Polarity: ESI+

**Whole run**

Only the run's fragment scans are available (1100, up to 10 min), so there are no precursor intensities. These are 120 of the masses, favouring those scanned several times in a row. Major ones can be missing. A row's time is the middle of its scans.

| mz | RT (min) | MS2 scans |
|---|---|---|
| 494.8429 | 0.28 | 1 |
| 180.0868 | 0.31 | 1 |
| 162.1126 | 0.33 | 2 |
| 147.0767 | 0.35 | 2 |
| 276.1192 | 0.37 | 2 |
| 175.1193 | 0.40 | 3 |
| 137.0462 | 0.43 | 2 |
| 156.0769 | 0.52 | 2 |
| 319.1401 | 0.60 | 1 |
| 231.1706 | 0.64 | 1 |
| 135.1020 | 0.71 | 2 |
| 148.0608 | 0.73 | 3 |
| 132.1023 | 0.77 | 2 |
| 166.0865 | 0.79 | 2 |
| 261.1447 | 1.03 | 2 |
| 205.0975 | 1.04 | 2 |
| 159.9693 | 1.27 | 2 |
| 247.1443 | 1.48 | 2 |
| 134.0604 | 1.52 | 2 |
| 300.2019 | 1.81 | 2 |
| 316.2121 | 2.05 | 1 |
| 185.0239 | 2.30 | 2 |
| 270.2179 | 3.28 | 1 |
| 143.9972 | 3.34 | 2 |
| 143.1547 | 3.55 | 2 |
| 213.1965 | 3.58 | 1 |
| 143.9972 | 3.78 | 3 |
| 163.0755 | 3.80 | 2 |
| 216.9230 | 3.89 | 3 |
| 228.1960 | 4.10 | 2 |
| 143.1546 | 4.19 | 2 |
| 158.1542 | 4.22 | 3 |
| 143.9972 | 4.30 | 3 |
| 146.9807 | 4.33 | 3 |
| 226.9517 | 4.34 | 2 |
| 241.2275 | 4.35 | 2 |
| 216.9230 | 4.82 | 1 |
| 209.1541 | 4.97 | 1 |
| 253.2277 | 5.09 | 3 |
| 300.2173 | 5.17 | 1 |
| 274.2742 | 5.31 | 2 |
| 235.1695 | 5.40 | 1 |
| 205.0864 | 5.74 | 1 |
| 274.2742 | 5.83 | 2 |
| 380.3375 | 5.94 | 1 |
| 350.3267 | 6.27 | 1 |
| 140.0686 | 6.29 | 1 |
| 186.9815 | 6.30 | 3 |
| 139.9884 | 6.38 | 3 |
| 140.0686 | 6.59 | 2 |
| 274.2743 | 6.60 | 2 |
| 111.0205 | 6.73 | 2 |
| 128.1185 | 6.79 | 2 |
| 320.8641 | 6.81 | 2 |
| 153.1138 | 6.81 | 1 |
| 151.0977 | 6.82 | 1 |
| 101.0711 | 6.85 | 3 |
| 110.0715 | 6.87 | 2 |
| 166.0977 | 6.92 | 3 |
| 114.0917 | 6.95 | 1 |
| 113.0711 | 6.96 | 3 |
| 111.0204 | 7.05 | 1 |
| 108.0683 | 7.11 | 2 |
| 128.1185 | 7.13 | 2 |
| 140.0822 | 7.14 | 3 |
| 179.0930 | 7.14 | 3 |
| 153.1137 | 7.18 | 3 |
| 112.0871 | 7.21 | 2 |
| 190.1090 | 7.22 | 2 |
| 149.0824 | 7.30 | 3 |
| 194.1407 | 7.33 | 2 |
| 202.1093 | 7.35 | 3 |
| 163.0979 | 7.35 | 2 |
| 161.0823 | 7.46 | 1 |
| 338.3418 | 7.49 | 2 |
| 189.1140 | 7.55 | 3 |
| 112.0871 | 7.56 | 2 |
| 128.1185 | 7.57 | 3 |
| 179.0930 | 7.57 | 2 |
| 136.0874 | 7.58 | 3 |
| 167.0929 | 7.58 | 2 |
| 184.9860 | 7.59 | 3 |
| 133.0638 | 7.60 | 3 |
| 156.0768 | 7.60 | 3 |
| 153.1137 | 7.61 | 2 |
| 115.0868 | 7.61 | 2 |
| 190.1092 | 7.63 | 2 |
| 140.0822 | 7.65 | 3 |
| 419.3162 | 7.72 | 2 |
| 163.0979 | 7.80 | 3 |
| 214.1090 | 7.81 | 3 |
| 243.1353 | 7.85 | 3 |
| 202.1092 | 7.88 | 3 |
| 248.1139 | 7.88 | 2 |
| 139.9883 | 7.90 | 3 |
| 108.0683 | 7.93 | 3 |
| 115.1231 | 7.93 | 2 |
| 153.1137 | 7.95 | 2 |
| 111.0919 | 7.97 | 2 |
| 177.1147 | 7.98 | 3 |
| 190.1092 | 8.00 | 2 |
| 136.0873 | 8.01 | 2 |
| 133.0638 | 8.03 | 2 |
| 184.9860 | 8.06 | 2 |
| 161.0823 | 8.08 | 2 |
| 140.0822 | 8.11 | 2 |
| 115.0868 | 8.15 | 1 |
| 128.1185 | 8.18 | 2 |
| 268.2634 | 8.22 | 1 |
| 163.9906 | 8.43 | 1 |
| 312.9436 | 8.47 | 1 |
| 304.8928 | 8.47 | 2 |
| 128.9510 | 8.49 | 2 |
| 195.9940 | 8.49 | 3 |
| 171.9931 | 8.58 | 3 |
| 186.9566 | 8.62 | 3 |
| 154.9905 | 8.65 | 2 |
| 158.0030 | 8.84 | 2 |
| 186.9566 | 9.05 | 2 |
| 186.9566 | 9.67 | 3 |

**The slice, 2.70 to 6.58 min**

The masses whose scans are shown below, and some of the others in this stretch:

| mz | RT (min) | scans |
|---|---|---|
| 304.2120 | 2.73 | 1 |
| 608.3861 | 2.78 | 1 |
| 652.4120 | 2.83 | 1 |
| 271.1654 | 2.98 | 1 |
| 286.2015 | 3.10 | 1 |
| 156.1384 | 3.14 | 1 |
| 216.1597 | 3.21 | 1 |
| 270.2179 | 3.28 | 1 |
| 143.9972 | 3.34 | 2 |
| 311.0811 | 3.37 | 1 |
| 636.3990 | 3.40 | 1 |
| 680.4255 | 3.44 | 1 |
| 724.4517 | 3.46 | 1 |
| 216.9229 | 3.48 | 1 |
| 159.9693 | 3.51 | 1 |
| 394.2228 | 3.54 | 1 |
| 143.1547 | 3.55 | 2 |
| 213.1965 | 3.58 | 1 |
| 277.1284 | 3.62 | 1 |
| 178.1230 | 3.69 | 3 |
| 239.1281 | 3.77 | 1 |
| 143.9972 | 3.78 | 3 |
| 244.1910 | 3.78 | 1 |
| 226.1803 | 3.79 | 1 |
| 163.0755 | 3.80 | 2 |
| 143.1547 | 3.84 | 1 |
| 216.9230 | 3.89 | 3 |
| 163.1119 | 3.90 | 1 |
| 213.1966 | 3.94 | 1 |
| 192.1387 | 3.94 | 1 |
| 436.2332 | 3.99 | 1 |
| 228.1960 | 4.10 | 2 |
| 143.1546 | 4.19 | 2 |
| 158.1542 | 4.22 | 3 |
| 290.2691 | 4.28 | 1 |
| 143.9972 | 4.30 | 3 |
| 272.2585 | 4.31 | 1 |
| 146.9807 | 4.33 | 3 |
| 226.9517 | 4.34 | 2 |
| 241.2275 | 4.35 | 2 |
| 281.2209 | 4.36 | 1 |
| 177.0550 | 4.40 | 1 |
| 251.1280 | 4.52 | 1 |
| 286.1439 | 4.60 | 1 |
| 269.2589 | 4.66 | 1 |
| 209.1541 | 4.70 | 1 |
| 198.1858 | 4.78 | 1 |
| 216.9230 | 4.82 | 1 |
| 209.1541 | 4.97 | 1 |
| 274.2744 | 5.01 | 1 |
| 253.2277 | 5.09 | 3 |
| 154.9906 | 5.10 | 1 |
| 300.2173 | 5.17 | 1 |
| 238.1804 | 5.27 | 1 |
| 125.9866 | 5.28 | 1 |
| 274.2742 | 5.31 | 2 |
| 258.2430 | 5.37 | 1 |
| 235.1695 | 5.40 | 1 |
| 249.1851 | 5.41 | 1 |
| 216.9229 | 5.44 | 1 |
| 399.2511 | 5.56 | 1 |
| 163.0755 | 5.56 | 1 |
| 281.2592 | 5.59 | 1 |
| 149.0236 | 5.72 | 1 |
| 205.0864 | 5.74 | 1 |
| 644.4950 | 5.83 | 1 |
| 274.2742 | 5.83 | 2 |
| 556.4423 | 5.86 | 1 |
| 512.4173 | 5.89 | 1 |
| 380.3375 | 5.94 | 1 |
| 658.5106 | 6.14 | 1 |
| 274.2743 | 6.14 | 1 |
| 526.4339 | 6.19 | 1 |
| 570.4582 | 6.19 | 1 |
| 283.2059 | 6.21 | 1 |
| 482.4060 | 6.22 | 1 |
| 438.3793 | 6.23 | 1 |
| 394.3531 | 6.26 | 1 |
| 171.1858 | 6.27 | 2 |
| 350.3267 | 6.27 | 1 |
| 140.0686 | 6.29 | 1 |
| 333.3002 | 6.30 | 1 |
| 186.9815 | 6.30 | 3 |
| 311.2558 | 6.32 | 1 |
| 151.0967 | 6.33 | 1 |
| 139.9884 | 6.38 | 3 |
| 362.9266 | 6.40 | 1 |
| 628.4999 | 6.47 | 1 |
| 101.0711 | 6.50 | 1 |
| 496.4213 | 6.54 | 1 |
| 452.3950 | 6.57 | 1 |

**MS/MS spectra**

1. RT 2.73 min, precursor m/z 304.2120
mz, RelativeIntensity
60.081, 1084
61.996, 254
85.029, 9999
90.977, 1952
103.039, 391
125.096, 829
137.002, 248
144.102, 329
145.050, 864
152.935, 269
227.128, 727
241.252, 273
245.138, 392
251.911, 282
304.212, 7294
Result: Level 3: CAR 8:0;O | C15H29NO5 | [M+H]+. The places of the oxygens and of any double bond are not determined.
Peak assignments:
60.081 C3H10N+
85.029 C4H5O2+
125.096 C8H13O+
145.050 C6H9O4+
227.128 C12H19O4+
304.212 C15H30NO5+ precursor

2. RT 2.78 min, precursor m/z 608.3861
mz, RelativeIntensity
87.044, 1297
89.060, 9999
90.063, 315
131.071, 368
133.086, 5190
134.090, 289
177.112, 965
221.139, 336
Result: Tentative: HO-PEG13-OH (C26H54O14, [M+NH4]+), C(COCCOCCOCCOCCOCCOCCOCCOCCO)OCCOCCOCCOCCO, or a close isomer.
Peak assignments:
87.044 C4H7O2+
89.060 C4H9O2+
133.086 C6H13O3+
177.112 C8H17O4+
221.139 C10H21O5+

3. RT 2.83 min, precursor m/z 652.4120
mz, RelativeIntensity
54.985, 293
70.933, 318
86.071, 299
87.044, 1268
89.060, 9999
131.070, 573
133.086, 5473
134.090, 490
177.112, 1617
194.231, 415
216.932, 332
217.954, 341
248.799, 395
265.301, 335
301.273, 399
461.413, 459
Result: [M+NH4]+ of C28H58O15. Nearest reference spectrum HO-PEG14-OH, OCCOCCOCCOCCOCCOCCOCCOCCOCCOCCOCCOCCOCCOCCO; the fit is partial, so an isomer is as likely.
Peak assignments:
87.044 C4H7O2+
89.060 C4H9O2+
131.070 C6H11O3+
133.086 C6H13O3+
177.112 C8H17O4+

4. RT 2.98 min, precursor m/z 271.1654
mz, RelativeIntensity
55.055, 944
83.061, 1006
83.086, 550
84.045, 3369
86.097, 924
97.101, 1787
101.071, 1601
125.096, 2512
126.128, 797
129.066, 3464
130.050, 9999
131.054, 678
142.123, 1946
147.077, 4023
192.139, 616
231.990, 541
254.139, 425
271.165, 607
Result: Likely formula C13H22N2O4 ([M+H]+, ion C13H23N2O4+). Confidence 0.90.
Peak assignments:
55.055 C4H7+
83.061 C4H7N2+
83.086 C6H11+
84.045 C4H6NO+
86.097 C5H12N+
97.101 C7H13+
101.071 C4H9N2O+
125.096 C8H13O+
126.128 C8H16N+
129.066 C5H9N2O2+
130.050 C5H8NO3+
142.123 C8H16NO+
147.077 C5H11N2O3+
192.139 C12H18NO+ loss of CH5NO3
254.139 C13H20NO4+ loss of NH3
271.165 C13H23N2O4+ precursor

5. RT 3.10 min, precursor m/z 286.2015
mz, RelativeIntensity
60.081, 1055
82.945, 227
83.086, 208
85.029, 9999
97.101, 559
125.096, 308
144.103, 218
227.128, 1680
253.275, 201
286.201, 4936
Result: The ion is C15H28NO4+. Confidence 1.00.
Peak assignments:
60.081 C3H10N+
85.029 C4H5O2+
97.101 C7H13+
227.128 C12H19O4+ loss of C3H9N
286.201 C15H28NO4+ precursor

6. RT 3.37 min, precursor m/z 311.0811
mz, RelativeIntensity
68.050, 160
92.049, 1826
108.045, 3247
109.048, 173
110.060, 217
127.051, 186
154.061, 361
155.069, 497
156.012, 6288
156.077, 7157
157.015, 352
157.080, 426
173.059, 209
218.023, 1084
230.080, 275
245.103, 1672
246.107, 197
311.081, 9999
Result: [M+H]+, C12H14N4O4S, COc1cc(NS(=O)(=O)c2ccc(N)cc2)nc(OC)n1, Sulfadimethoxine [level 2] The isomer Sulfadoxine (COc1ncnc(NS(=O)(=O)c2ccc(N)cc2)c1OC) fits about as well.
Peak assignments:
92.049 C6H6N+
108.045 C6H6NO+
110.060 C6H8NO+
127.051 C5H7N2O2+
154.061 C6H8N3O2+
156.012 C6H6NO2S+
156.077 C6H10N3O2+
218.023 C6H8N3O4S+ loss of C6H7N
245.103 C12H13N4O2+ loss of H2O2S
311.081 C12H15N4O4S+ precursor

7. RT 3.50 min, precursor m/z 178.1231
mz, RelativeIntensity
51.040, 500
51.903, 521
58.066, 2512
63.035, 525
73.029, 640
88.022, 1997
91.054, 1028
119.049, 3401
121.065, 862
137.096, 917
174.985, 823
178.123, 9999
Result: The ion is C11H16NO+. Confidence 1.00.
Ranked candidates for C11H16NO [M]+:
0.26 trimethyl(phenacyl)azanium, C[N+](C)(C)CC(=O)c1ccccc1
0.20 (2-formylphenyl)methyl-trimethylazanium, C[N+](C)(C)Cc1ccccc1C=O
0.13 (3-formylphenyl)methyl-trimethylazanium, C[N+](C)(C)Cc1cccc(C=O)c1
0.12 [(E)-2-(4-hydroxyphenyl)ethenyl]-trimethylazanium, C[N+](C)(C)C=Cc1ccc(O)cc1
0.05 (4-formylphenyl)methyl-trimethylazanium, C[N+](C)(C)Cc1ccc(C=O)cc1
0.24 none of these
Peak assignments:
58.066 C3H8N+
91.054 C7H7+ loss of C4H9NO
119.049 C8H7O+ loss of C3H9N
121.065 C8H9O+ loss of C3H7N
137.096 C9H13O+ loss of C2H3N
178.123 C11H16NO+ precursor

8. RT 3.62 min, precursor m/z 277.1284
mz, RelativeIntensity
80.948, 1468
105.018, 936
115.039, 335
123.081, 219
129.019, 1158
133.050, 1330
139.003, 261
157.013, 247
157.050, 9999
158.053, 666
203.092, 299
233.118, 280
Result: Level 2: Triethyl citrate | C12H20O7 | [M+H]+ | CCOC(=O)CC(O)(CC(=O)OCC)C(=O)OCC.
Peak assignments:
105.018 C3H5O4+
115.039 C5H7O3+
129.019 C5H5O4+
133.050 C5H9O4+
157.050 C7H9O4+
203.092 C9H15O5+ loss of C3H6O2

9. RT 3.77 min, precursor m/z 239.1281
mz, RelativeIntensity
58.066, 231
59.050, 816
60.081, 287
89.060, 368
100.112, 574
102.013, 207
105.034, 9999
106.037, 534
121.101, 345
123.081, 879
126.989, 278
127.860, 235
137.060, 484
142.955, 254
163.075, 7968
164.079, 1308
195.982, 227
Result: Likely formula C13H18O4 ([M+H]+, ion C13H19O4+). Confidence 0.96.
Ranked candidates for C13H18O4 [M+H]+:
0.14 2-[2-(2-methoxyethoxy)ethoxy]-1-phenylethanone, COCCOCCOCC(=O)c1ccccc1
0.09 1-(2-hydroxypropoxy)propan-2-yl benzoate, CC(O)COCC(C)OC(=O)c1ccccc1
0.77 none of these
Peak assignments:
59.050 C3H7O+
105.034 C7H5O+
123.081 C8H11O+
137.060 C8H9O2+
163.075 C10H11O2+ loss of C3H8O2

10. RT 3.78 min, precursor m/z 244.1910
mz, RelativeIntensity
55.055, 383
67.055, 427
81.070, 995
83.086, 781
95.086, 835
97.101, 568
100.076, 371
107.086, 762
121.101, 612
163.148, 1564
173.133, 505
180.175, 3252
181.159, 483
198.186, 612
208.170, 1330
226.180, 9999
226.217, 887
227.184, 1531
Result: Likely formula C13H25NO3 ([M+H]+, ion C13H26NO3+). Confidence 0.98.
Ranked candidates for C13H25NO3 [M+H]+:
0.21 13-amino-13-oxotridecanoic acid, NC(=O)CCCCCCCCCCCC(=O)O (in silico)
0.79 none of these
Peak assignments:
67.055 C5H7+
81.070 C6H9+
83.086 C6H11+
95.086 C7H11+
97.101 C7H13+
107.086 C8H11+
121.101 C9H13+
163.148 C12H19+
173.133 C13H17+
180.175 C12H22N+ loss of CH2O2 + H2O
181.159 C12H21O+ loss of CH5NO2
198.186 C12H24NO+ loss of CH2O2
208.170 C13H22NO+ loss of 2 H2O
226.180 C13H24NO2+ loss of H2O

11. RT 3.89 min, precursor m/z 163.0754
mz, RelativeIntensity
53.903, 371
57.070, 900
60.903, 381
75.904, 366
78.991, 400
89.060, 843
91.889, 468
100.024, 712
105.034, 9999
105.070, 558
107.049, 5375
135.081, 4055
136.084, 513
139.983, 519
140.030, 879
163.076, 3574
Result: The ion is C10H11O2+. Confidence 1.00.
Peak assignments:
105.034 C7H5O+ loss of C3H6O
105.070 C8H9+ loss of C2H2O2
107.049 C7H7O+ loss of C3H4O
135.081 C9H11O+ loss of CO
163.076 C10H11O2+ precursor

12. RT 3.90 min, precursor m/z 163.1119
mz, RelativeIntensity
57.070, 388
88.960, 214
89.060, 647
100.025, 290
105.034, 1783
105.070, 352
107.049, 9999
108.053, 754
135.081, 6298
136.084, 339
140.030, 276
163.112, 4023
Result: The ion is C11H15O+. Confidence 1.00.
Ranked candidates for C11H16O2 [M+H-H2O]+:
0.18 1-(4-ethoxyphenyl)propan-1-ol, CCOc1ccc(C(O)CC)cc1
0.82 none of these
Peak assignments:
105.034 C7H5O+ loss of C4H10
107.049 C7H7O+ loss of C4H8
135.081 C9H11O+ loss of C2H4
163.112 C11H15O+ precursor

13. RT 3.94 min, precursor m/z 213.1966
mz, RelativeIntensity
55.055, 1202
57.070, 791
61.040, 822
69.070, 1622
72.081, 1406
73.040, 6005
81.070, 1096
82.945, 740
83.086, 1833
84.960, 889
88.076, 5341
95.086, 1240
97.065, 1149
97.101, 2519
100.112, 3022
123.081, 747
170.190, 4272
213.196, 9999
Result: Likely formula C12H24N2O ([M+H]+, ion C12H25N2O+). Confidence 0.91.
Ranked candidates for C12H24N2O [M+H]+:
0.20 C=CCCCCCCCCCNC(N)=O (in silico)
0.05 5-nonyl-4,5-dihydro-1,3-oxazol-2-amine, CCCCCCCCCC1CN=C(N)O1
0.75 none of these
Peak assignments:
55.055 C4H7+
57.070 C4H9+
69.070 C5H9+
72.081 C4H10N+
73.040 C2H5N2O+
81.070 C6H9+
83.086 C6H11+
88.076 C4H10NO+
95.086 C7H11+
97.065 C6H9O+
97.101 C7H13+
100.112 C6H14N+
170.190 C11H24N+ loss of HNCO
213.196 C12H25N2O+ precursor

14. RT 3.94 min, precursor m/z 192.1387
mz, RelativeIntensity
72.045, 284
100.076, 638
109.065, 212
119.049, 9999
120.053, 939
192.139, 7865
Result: The ion is C12H18NO+. Confidence 1.00.
Peak assignments:
100.076 C5H10NO+ loss of C7H8
119.049 C8H7O+ loss of C4H11N
192.139 C12H18NO+ precursor

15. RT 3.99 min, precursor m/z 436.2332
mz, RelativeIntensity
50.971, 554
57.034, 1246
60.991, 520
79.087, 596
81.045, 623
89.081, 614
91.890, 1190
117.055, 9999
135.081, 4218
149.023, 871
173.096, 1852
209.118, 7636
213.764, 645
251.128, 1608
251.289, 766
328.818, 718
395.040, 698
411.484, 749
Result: Likely formula C23H30O7 ([M+NH4]+, ion C23H34NO7+). Confidence 0.97. Likely class: Benzene and substituted derivatives.
Ranked candidates for C23H30O7 [M+NH4]+:
0.20 CC(=O)OCC(O)COc1ccc(C(C)(C)c2ccc(OCC(O)CO)cc2)cc1 (in silico)
0.04 CC(=O)OC(CO)COc1ccc(C(C)(C)c2ccc(OCC(O)CO)cc2)cc1 (in silico)
0.76 none of these
Peak assignments:
57.034 C3H5O+
60.991 CHO3+
117.055 C5H9O3+
135.081 C9H11O+
149.023 C8H5O3+
173.096 C12H13O+
209.118 C12H17O3+
251.128 C14H19O4+

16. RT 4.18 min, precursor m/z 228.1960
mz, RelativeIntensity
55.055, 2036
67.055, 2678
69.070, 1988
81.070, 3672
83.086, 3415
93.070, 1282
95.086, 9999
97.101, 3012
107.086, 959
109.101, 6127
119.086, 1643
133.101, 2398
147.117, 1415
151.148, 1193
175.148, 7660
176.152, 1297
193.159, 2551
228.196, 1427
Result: The ion is C13H26NO2+. Confidence 1.00.
Peak assignments:
55.055 C4H7+
67.055 C5H7+
69.070 C5H9+
81.070 C6H9+
83.086 C6H11+
93.070 C7H9+
95.086 C7H11+
97.101 C7H13+
107.086 C8H11+
109.101 C8H13+
119.086 C9H11+
133.101 C10H13+
147.117 C11H15+
151.148 C11H19+ loss of C2H7NO2
175.148 C13H19+ loss of 2 H2O + NH3
193.159 C13H21O+ loss of H2O + NH3
228.196 C13H26NO2+ precursor

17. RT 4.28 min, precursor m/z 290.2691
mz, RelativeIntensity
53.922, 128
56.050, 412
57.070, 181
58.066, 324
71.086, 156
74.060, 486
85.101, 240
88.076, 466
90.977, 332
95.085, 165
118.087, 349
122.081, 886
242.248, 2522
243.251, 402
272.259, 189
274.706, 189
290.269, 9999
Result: The ion is C16H36NO3+. Confidence 0.99.
Peak assignments:
56.050 C3H6N+
57.070 C4H9+
58.066 C3H8N+
71.086 C5H11+
74.060 C3H8NO+
85.101 C6H13+
88.076 C4H10NO+
95.085 C7H11+
118.087 C5H12NO2+
122.081 C4H12NO3+
242.248 C15H32NO+ loss of CH4O2
272.259 C16H34NO2+ loss of H2O
290.269 C16H36NO3+ precursor

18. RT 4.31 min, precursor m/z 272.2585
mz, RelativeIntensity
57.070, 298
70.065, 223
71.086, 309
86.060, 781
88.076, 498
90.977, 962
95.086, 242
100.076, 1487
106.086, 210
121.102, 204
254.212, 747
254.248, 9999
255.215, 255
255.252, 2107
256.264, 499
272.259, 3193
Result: Likely formula C16H33NO2 ([M+H]+, ion C16H34NO2+). Confidence 0.79.
Ranked candidates for C16H33NO2 [M+H]+:
0.11 CCCCCCCCCCCCN1CCOC(O)C1 (in silico)
0.89 none of these
Peak assignments:
86.060 C4H8NO+
88.076 C4H10NO+
100.076 C5H10NO+
254.248 C16H32NO+ loss of H2O
272.259 C16H34NO2+ precursor

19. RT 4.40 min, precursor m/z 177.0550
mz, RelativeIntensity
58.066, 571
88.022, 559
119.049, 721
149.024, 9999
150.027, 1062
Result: The ion is C10H9O3+. May be an in-source fragment. Confidence 0.96.
Peak assignments:
119.049 C8H7O+ loss of C2H2O2
149.024 C8H5O3+ loss of C2H4

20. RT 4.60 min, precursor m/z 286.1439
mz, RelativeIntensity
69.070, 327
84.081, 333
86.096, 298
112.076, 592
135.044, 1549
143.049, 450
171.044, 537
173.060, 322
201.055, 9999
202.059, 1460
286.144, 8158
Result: [M+H]+, C17H19NO3, O=C(C=CC=Cc1ccc2c(c1)OCO2)N1CCCCC1, Piperine [level 2].
Peak assignments:
84.081 C5H10N+ tetrahydropyridinium (piperidine type)
86.096 C5H12N+
112.076 C6H10NO+
135.044 C8H7O2+
143.049 C10H7O+
171.044 C11H7O2+
173.060 C11H9O2+
201.055 C12H9O3+ loss of C5H11N
286.144 C17H20NO3+ precursor

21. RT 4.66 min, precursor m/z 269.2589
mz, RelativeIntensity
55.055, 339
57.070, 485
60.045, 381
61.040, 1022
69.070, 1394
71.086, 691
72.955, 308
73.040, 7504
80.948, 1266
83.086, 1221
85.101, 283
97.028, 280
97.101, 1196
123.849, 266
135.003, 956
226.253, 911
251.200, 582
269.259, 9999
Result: Likely formula C16H32N2O ([M+H]+, ion C16H33N2O+). Confidence 0.80.
Peak assignments:
55.055 C4H7+
57.070 C4H9+
60.045 C2H6NO+
69.070 C5H9+
71.086 C5H11+
73.040 C2H5N2O+
83.086 C6H11+
97.101 C7H13+
226.253 C15H32N+ loss of HNCO
269.259 C16H33N2O+ precursor

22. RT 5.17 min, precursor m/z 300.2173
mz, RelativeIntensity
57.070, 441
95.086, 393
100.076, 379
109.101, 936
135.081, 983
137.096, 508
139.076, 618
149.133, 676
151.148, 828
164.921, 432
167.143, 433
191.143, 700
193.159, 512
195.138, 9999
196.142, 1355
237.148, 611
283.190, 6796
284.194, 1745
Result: The ion is C16H30NO4+. Confidence 1.00.
Peak assignments:
57.070 C4H9+
109.101 C8H13+
135.081 C9H11O+
137.096 C9H13O+
139.076 C8H11O2+
149.133 C11H17+
151.148 C11H19+
167.143 C11H19O+
191.143 C13H19O+
193.159 C13H21O+
195.138 C12H19O2+
237.148 C14H21O3+
283.190 C16H27O4+ loss of NH3

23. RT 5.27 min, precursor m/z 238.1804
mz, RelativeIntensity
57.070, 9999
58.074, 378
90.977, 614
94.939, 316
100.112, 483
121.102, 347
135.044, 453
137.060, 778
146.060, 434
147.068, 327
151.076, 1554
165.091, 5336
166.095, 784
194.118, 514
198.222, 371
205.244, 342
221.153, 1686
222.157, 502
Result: The ion is C14H24NO2+. Confidence 1.00.
Peak assignments:
57.070 C4H9+
137.060 C8H9O2+
151.076 C9H11O2+ loss of C5H13N
165.091 C10H13O2+ loss of C4H11N
194.118 C11H16NO2+ loss of C3H8
221.153 C14H21O2+ loss of NH3

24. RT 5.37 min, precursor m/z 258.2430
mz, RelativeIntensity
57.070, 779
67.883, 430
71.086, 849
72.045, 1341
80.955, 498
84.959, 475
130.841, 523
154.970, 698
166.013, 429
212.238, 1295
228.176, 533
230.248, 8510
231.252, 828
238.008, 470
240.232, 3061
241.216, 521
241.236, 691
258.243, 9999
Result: Likely formula C15H31NO2 ([M+H]+, ion C15H32NO2+). Confidence 0.90.
Peak assignments:
57.070 C4H9+
71.086 C5H11+
72.045 C3H6NO+
212.238 C14H30N+ loss of CH2O2
230.248 C14H32NO+ loss of CO
240.232 C15H30NO+ loss of H2O
241.216 C15H29O2+ loss of NH3
258.243 C15H32NO2+ precursor

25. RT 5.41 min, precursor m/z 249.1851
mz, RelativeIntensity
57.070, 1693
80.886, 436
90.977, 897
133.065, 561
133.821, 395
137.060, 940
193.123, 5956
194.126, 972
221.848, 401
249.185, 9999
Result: Likely formula C16H24O2 ([M+H]+, ion C16H25O2+). Confidence 0.97.
Ranked candidates for C16H24O2 [M+H]+:
0.42 3',5'-Bis(tert-butyl)-4'-hydroxyacetophenone, CC(=O)c1cc(C(C)(C)C)c(O)c(C(C)(C)C)c1
0.03 1-(3,5-dibutyl-4-hydroxyphenyl)ethanone, CCCCc1cc(C(C)=O)cc(CCCC)c1O
0.55 none of these
Peak assignments:
57.070 C4H9+
133.065 C9H9O+
137.060 C8H9O2+
193.123 C12H17O2+ loss of C4H8
249.185 C16H25O2+ precursor

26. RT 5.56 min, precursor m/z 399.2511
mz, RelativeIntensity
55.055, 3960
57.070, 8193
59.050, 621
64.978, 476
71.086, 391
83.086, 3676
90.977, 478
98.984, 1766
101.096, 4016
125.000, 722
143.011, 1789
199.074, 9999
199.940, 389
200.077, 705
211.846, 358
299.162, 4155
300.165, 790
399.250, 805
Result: Best structure, with high confidence: Tri(butoxyethyl)phosphate, CCCCOCCOP(=O)(OCCOCCCC)OCCOCCCC (C18H39O7P, [M+H]+). Confidence 0.97.
Ranked candidates for C18H39O7P [M+H]+:
0.97 Tri(butoxyethyl)phosphate, CCCCOCCOP(=O)(OCCOCCCC)OCCOCCCC
0.03 none of these
Peak assignments:
55.055 C4H7+
57.070 C4H9+
59.050 C3H7O+
83.086 C6H11+
98.984 H4O4P+
101.096 C6H13O+
125.000 C2H6O4P+
143.011 C2H8O5P+
199.074 C6H16O5P+
299.162 C12H28O6P+
399.250 C18H40O7P+ precursor

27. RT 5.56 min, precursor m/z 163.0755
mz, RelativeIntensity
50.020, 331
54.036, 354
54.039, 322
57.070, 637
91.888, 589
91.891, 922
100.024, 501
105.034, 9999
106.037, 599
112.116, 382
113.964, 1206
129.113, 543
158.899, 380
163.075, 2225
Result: The ion is C10H11O2+. Confidence 1.00.
Ranked candidates for C10H10O2 [M+H]+:
0.41 Benzoylacetone, CC(=O)CC(=O)c1ccccc1
0.10 Allyl benzoate, C=CCOC(=O)c1ccccc1
0.49 none of these
Peak assignments:
105.034 C7H5O+ loss of C3H6O
163.075 C10H11O2+ precursor

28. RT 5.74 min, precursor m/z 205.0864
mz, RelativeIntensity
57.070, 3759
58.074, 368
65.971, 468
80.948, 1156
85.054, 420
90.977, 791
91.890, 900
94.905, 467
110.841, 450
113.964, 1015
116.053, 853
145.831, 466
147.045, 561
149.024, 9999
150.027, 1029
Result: The ion is C12H13O3+. Confidence 0.92.
Peak assignments:
57.070 C4H9+
147.045 C9H7O2+ loss of C3H6O
149.024 C8H5O3+ loss of C4H8

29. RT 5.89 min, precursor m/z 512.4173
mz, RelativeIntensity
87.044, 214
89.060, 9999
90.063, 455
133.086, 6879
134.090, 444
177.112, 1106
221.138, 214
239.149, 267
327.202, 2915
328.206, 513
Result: Likely formula C26H54O8 ([M+NH4]+, ion C26H58NO8+). Confidence 0.96.
Peak assignments:
89.060 C4H9O2+
133.086 C6H13O3+
177.112 C8H17O4+
327.202 C14H31O8+

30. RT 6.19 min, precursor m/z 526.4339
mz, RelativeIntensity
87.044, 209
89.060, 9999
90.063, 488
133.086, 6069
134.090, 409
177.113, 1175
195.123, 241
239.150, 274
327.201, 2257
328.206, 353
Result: Likely formula C27H56O8 ([M+NH4]+, ion C27H60NO8+). Confidence 0.98.
Ranked candidates for C27H56O8 [M+NH4]+:
0.19 CCCCCCCCCCCCCOCCOCCOCCOCCOCCOCCOCCO
0.10 CCCCCCCCCCCC(C)OCCOCCOCCOCCOCCOCCOCCO (in silico)
0.71 none of these
Peak assignments:
327.201 C14H31O8+

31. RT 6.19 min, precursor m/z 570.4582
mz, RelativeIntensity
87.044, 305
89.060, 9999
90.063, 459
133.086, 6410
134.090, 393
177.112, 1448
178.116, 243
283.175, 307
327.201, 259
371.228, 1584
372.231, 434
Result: Likely formula C29H60O9 ([M+NH4]+, ion C29H64NO9+). Confidence 0.96. Likely class: Organooxygen compounds.
Ranked candidates for C29H60O9 [M+NH4]+:
0.26 CCCCCCCCCCCC(C)OCCOCCOCCOCCOCCOCCOCCOCCO
0.14 CCCCCCCCCCCCCOCCOCCOCCOCCOCCOCCOCCOCCO
0.04 CCCCCCCCCCC(CC)OCCOCCOCCOCCOCCOCCOCCOCCO (in silico)
0.03 CCCCCCC(CCCCCC)OCCOCCOCCOCCOCCOCCOCCOCCO (in silico)
0.53 none of these
Peak assignments:
89.060 C4H9O2+
133.086 C6H13O3+
177.112 C8H17O4+
371.228 C16H35O9+

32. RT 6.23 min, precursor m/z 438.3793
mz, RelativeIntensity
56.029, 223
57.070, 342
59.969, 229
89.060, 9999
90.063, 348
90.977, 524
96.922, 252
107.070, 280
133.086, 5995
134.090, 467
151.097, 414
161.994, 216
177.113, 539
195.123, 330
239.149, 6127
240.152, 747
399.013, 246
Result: Likely formula C23H48O6 ([M+NH4]+, ion C23H52NO6+). Confidence 0.90.
Ranked candidates for C23H48O6 [M+NH4]+:
0.13 2-[2-[2-[2-(2-tridecoxyethoxy)ethoxy]ethoxy]ethoxy]ethanol, CCCCCCCCCCCCCOCCOCCOCCOCCOCCO
0.08 CCCCCCCCCCCC(C)OCCOCCOCCOCCOCCO (in silico)
0.03 CCCCCCCC(CCCCC)OCCOCCOCCOCCOCCO
0.76 none of these
Peak assignments:
151.097 C6H15O4+
239.149 C10H23O6+

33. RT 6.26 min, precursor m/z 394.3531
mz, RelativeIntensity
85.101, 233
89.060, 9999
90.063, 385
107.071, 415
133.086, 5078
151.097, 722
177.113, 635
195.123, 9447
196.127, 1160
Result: Likely formula C21H44O5 ([M+NH4]+, ion C21H48NO5+). Confidence 0.98.
Ranked candidates for C21H44O5 [M+NH4]+:
0.13 2-[2-[2-(2-tridecoxyethoxy)ethoxy]ethoxy]ethanol, CCCCCCCCCCCCCOCCOCCOCCOCCO
0.06 2-[2-[2-(2-tridecan-7-yloxyethoxy)ethoxy]ethoxy]ethanol, CCCCCCC(CCCCCC)OCCOCCOCCOCCO
0.04 CCCCCCCCCCCC(C)OCCOCCOCCOCCO (in silico)
0.77 none of these
Peak assignments:
107.071 C4H11O3+
151.097 C6H15O4+
195.123 C8H19O5+

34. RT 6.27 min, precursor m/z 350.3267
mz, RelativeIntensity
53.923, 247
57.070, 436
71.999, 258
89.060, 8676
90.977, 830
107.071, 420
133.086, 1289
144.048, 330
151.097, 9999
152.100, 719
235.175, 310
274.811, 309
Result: Tentatively 2-[2-(2-tridecoxyethoxy)ethoxy]ethanol, CCCCCCCCCCCCCOCCOCCOCCO or a related isomer (C19H40O4, [M+NH4]+). Confidence 0.50.
Peak assignments:
57.070 C4H9+
107.071 C4H11O3+
151.097 C6H15O4+

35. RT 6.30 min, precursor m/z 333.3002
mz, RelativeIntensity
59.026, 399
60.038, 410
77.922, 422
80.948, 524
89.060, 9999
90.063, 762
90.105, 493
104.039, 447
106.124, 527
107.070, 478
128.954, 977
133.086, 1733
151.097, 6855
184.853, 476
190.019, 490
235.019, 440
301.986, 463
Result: Comes out with scan 34, and the two masses fit one molecule, C19H40O4, as [M+NH4]+ there and [M+H]+ here. That would make the ion C19H41O4+.
Peak assignments:
107.070 C4H11O3+
151.097 C6H15O4+

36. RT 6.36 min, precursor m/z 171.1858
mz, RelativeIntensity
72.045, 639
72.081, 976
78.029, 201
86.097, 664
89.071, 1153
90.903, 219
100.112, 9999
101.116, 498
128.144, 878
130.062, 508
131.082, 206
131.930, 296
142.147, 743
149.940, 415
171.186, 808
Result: Likely formula C10H22N2 ([M+H]+, ion C10H23N2+). Confidence 0.90.
Peak assignments:
72.081 C4H10N+ loss of C6H13N
86.097 C5H12N+ loss of C5H11N
100.112 C6H14N+ loss of C4H9N
128.144 C8H18N+ loss of C2H5N
171.186 C10H23N2+ precursor

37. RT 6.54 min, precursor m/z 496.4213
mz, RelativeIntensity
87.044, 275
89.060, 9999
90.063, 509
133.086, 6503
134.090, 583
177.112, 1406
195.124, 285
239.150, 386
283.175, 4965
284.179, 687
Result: Likely formula C26H54O7 ([M+NH4]+, ion C26H58NO7+). Confidence 0.91. Likely class: Organooxygen compounds.
Peak assignments:
283.175 C12H27O7+

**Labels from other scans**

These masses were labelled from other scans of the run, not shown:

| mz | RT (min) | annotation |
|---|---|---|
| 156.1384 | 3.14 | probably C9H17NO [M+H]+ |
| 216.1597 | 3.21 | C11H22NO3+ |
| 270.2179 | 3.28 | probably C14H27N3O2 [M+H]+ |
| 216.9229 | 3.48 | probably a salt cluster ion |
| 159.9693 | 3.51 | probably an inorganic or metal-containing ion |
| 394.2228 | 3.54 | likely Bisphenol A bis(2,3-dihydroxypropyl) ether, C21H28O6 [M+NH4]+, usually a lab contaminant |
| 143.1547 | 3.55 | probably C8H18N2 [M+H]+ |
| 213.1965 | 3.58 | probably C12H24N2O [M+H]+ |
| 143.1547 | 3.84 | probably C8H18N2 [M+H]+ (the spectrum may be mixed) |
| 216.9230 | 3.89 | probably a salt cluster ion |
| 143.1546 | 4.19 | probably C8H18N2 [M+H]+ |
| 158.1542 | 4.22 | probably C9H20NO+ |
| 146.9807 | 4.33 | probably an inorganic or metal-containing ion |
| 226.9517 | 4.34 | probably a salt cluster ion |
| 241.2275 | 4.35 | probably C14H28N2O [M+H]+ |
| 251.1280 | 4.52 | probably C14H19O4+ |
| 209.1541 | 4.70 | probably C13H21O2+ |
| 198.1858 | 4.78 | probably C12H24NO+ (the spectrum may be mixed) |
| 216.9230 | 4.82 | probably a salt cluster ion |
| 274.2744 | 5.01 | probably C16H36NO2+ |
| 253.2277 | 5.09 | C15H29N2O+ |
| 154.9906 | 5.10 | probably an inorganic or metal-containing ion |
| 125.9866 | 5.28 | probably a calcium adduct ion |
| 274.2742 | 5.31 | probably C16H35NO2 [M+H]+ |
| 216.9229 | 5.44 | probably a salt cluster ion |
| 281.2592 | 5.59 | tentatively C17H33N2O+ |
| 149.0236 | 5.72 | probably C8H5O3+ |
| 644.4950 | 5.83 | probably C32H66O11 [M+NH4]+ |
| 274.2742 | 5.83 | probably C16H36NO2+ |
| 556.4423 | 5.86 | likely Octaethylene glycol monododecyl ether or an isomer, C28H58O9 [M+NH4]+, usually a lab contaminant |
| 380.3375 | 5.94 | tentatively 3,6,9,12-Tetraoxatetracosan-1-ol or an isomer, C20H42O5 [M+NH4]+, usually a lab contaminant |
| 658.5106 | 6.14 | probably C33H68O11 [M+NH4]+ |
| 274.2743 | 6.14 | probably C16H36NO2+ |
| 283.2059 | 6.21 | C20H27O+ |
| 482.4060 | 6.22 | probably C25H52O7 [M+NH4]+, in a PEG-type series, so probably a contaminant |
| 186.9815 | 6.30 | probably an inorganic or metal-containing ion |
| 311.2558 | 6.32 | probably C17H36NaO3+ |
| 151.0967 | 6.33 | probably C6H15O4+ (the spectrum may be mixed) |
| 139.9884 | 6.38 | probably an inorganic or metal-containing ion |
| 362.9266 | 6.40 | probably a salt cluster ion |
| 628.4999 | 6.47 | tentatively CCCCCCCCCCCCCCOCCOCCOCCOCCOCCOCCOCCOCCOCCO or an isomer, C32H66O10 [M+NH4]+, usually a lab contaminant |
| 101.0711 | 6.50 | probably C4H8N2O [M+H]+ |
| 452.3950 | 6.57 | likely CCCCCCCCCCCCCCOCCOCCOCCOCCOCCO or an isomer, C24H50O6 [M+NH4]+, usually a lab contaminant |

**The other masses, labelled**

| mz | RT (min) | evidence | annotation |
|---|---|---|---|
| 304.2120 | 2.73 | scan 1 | CAR 8:0;O, C15H29NO5 [M+H]+ |
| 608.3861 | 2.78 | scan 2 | tentatively HO-PEG13-OH or an isomer, C26H54O14 [M+NH4]+, usually a lab contaminant |
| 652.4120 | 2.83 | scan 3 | tentatively HO-PEG14-OH or an isomer, C28H58O15 [M+NH4]+, usually a lab contaminant |
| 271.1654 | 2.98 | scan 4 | probably C13H22N2O4 [M+H]+ |
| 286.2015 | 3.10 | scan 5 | C15H28NO4+ |
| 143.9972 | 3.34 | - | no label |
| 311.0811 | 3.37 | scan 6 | putatively Sulfadimethoxine or an isomer, C12H14N4O4S [M+H]+, often an added standard |
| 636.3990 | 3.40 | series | likely an ethoxylated polymer, in a series with steps of C2H4O |
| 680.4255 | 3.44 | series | likely an ethoxylated polymer, in a series with steps of C2H4O |
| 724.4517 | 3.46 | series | likely an ethoxylated polymer, in a series with steps of C2H4O |
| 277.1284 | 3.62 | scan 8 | putatively Triethyl citrate, C12H20O7 [M+H]+, usually a lab contaminant |
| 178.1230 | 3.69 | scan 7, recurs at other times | C11H16NO+ (perhaps background, or a peak's tail) |
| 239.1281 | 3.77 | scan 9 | probably C13H18O4 [M+H]+ |
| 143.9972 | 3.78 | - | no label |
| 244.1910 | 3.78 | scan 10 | probably C13H25NO3 [M+H]+ |
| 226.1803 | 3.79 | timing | probably [M+H-H2O]+ of the molecule that gives 244.1910 (C13H25NO3) |
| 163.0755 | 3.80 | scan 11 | C10H11O2+ |
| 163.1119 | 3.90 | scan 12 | C11H15O+ |
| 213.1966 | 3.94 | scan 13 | probably C12H24N2O [M+H]+ |
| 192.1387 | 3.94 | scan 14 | C12H18NO+ |
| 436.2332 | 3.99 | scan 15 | probably C23H30O7 [M+NH4]+ |
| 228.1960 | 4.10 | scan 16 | C13H26NO2+ |
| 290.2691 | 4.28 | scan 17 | C16H36NO3+ |
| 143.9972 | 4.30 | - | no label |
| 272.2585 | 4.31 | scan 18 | probably C16H33NO2 [M+H]+ |
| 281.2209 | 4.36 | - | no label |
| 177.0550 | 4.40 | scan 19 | C10H9O3+ |
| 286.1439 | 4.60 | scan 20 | putatively Piperine, C17H19NO3 [M+H]+ |
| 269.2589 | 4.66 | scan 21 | probably C16H32N2O [M+H]+ |
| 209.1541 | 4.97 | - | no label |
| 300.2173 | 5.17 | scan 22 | C16H30NO4+ |
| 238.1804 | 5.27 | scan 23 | C14H24NO2+ |
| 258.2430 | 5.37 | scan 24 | probably C15H31NO2 [M+H]+ |
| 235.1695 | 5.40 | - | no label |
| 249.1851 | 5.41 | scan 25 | probably C16H24O2 [M+H]+ |
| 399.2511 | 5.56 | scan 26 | Tri(butoxyethyl)phosphate, C18H39O7P [M+H]+, usually a lab contaminant |
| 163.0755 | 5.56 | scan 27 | C10H11O2+ |
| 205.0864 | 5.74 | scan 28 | C12H13O3+ |
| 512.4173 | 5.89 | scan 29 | probably C26H54O8 [M+NH4]+, in a PEG-type series, so probably a contaminant |
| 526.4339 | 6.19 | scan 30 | probably C27H56O8 [M+NH4]+, in a PEG-type series, so probably a contaminant |
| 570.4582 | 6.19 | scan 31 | probably C29H60O9 [M+NH4]+, in a PEG-type series, so probably a contaminant |
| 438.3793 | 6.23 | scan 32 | probably C23H48O6 [M+NH4]+, in a PEG-type series, so probably a contaminant |
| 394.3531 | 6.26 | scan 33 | probably C21H44O5 [M+NH4]+, in a PEG-type series, so probably a contaminant |
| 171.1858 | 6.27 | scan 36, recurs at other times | probably C10H22N2 [M+H]+ (perhaps background, or a peak's tail) |
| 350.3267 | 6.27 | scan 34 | tentatively 2-[2-(2-tridecoxyethoxy)ethoxy]ethanol or an isomer, C19H40O4 [M+NH4]+, usually a lab contaminant |
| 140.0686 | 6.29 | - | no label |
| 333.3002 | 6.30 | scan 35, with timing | probably [M+H]+ of the molecule that gives 350.3267 (tentatively 2-[2-(2-tridecoxyethoxy)ethoxy]ethanol or an isomer), usually a lab contaminant |
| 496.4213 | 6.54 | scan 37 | probably C26H54O7 [M+NH4]+, in a PEG-type series, so probably a contaminant |

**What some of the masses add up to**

- At 3.78 min, 2 masses probably come from one molecule, C13H25NO3: 244.1910 [M+H]+ and 226.1803 [M+H-H2O]+.
- At 6.27 min, 2 masses probably come from one molecule, tentatively 2-[2-(2-tridecoxyethoxy)ethoxy]ethanol or an isomer (C19H40O4), usually a lab contaminant: 350.3267 [M+NH4]+ and 333.3002 [M+H]+.